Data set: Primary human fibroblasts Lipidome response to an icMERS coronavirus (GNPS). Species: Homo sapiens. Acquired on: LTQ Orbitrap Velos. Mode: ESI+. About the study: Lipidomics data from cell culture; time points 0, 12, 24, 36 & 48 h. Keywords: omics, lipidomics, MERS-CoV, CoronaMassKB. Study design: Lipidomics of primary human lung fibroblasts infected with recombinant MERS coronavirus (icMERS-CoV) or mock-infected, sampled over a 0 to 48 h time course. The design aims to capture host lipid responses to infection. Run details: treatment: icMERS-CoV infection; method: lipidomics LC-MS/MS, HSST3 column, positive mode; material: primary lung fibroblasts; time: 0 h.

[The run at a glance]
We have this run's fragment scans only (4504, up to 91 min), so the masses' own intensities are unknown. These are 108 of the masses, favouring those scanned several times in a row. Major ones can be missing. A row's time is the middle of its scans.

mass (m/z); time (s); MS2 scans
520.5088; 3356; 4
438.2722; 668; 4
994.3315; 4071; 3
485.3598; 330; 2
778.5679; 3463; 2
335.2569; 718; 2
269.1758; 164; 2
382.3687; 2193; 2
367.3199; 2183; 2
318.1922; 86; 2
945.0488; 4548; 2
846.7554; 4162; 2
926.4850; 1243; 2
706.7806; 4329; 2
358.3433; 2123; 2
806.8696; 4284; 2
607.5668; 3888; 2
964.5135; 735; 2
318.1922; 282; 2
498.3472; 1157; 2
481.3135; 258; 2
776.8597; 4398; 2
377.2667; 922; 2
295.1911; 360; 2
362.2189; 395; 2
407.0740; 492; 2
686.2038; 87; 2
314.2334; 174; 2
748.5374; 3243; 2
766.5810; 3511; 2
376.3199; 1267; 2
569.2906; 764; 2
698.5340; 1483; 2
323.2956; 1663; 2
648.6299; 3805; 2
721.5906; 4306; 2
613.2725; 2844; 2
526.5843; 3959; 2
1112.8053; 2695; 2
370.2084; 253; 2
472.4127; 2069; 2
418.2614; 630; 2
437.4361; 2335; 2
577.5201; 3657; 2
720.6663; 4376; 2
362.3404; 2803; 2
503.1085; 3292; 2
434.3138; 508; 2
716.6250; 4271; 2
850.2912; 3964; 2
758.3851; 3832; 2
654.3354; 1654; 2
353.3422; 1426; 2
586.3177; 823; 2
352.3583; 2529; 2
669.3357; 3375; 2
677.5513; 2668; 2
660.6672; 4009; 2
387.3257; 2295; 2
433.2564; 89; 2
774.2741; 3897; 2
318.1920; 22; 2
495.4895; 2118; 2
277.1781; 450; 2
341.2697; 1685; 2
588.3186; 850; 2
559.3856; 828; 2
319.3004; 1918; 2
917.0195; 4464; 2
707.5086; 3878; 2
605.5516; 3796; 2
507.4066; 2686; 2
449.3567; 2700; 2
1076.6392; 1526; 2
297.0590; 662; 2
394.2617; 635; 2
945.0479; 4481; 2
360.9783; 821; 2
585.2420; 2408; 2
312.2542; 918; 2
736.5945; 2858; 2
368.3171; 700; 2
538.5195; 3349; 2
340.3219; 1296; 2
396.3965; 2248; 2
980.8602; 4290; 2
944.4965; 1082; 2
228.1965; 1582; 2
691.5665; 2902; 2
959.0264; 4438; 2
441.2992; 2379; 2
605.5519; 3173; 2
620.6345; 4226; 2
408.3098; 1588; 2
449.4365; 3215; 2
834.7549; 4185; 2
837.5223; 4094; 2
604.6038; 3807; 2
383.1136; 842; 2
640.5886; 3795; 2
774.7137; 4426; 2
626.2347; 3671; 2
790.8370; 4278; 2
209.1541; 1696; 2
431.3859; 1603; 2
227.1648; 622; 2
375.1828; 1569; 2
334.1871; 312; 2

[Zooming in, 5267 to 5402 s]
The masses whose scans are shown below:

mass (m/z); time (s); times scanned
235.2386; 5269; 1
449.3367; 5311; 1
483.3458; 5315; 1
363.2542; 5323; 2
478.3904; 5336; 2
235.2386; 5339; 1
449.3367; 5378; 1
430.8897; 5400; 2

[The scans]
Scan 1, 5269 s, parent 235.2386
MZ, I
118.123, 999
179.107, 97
Composition C12H31N2O2+; not identified further. Confidence 0.97.

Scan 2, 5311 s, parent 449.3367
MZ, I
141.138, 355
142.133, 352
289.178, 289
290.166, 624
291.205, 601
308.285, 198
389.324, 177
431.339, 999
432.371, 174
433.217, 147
Small ions: 142.133 C7H16N3+, 141.138 C8H17N2+. No confident formula. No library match.

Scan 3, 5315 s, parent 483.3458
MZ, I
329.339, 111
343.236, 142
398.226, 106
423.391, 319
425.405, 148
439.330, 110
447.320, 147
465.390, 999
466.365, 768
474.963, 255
Best ion formula, uncertain: C29H48NaO4+. This ion alone may not settle the call.

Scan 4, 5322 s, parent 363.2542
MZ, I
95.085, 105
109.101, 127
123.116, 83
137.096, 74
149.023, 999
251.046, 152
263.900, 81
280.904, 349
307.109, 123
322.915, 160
Ion C22H35O4+, likely [M+H]+ of C22H34O4; structure open. Confidence 0.95. Likely class: Benzene and substituted derivatives.
Structure candidates for C22H34O4 [M+H]+, most likely first:
Diheptyl phthalate, CCCCCCCOC(=O)c1ccccc1C(=O)OCCCCCCC: 21%
Diisoheptyl phthalate, CC(C)CCCCOC(=O)c1ccccc1C(=O)OCCCCC(C)C: 5%
2-tetradecoxycarbonylbenzoic acid, CCCCCCCCCCCCCCOC(=O)c1ccccc1C(=O)O: 3%
other: 71%

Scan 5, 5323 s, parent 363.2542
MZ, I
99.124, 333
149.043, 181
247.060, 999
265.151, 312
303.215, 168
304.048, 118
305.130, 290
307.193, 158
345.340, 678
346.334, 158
Composition C22H35O4+; not identified further. This scan alone may not settle the call. Some main peaks are unassigned, so the spectrum may be mixed.

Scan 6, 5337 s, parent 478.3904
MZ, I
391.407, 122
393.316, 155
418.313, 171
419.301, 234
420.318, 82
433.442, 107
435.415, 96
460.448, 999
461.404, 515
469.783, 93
Best ion formula, uncertain: C29H52NO4+. Some main peaks are unassigned, so the spectrum may be mixed.

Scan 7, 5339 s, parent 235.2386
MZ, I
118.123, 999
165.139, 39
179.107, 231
Composition C12H31N2O2+; not identified further. Confidence 0.97.

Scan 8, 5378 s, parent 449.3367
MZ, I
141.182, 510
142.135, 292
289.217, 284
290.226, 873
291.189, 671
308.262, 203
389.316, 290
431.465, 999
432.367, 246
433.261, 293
Losses from the precursor: C2H4O2 to 389.316. No confident formula. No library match.

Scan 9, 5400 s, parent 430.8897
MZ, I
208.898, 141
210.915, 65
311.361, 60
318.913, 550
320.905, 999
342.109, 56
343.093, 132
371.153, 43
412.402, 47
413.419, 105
Reads as inorganic or metal-containing ion. This scan alone may not settle the call. Confidence 0.68.

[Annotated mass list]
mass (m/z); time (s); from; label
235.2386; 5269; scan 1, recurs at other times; C12H31N2O2+ (perhaps background, or a peak's tail)
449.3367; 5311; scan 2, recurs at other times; unknown (perhaps background, or a peak's tail)
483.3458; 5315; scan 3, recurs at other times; tentatively C29H48NaO4+ (perhaps background, or a peak's tail)
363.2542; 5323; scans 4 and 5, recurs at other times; probably C22H34O4 [M+H]+ (perhaps background, or a peak's tail)
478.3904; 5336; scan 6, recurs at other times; tentatively C29H52NO4+ (the spectrum may be mixed) (perhaps background, or a peak's tail)
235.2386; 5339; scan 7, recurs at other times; C12H31N2O2+ (perhaps background, or a peak's tail)
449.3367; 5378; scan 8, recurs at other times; unknown (perhaps background, or a peak's tail)
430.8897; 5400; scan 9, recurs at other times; probably an inorganic or metal-containing ion (perhaps background, or a peak's tail)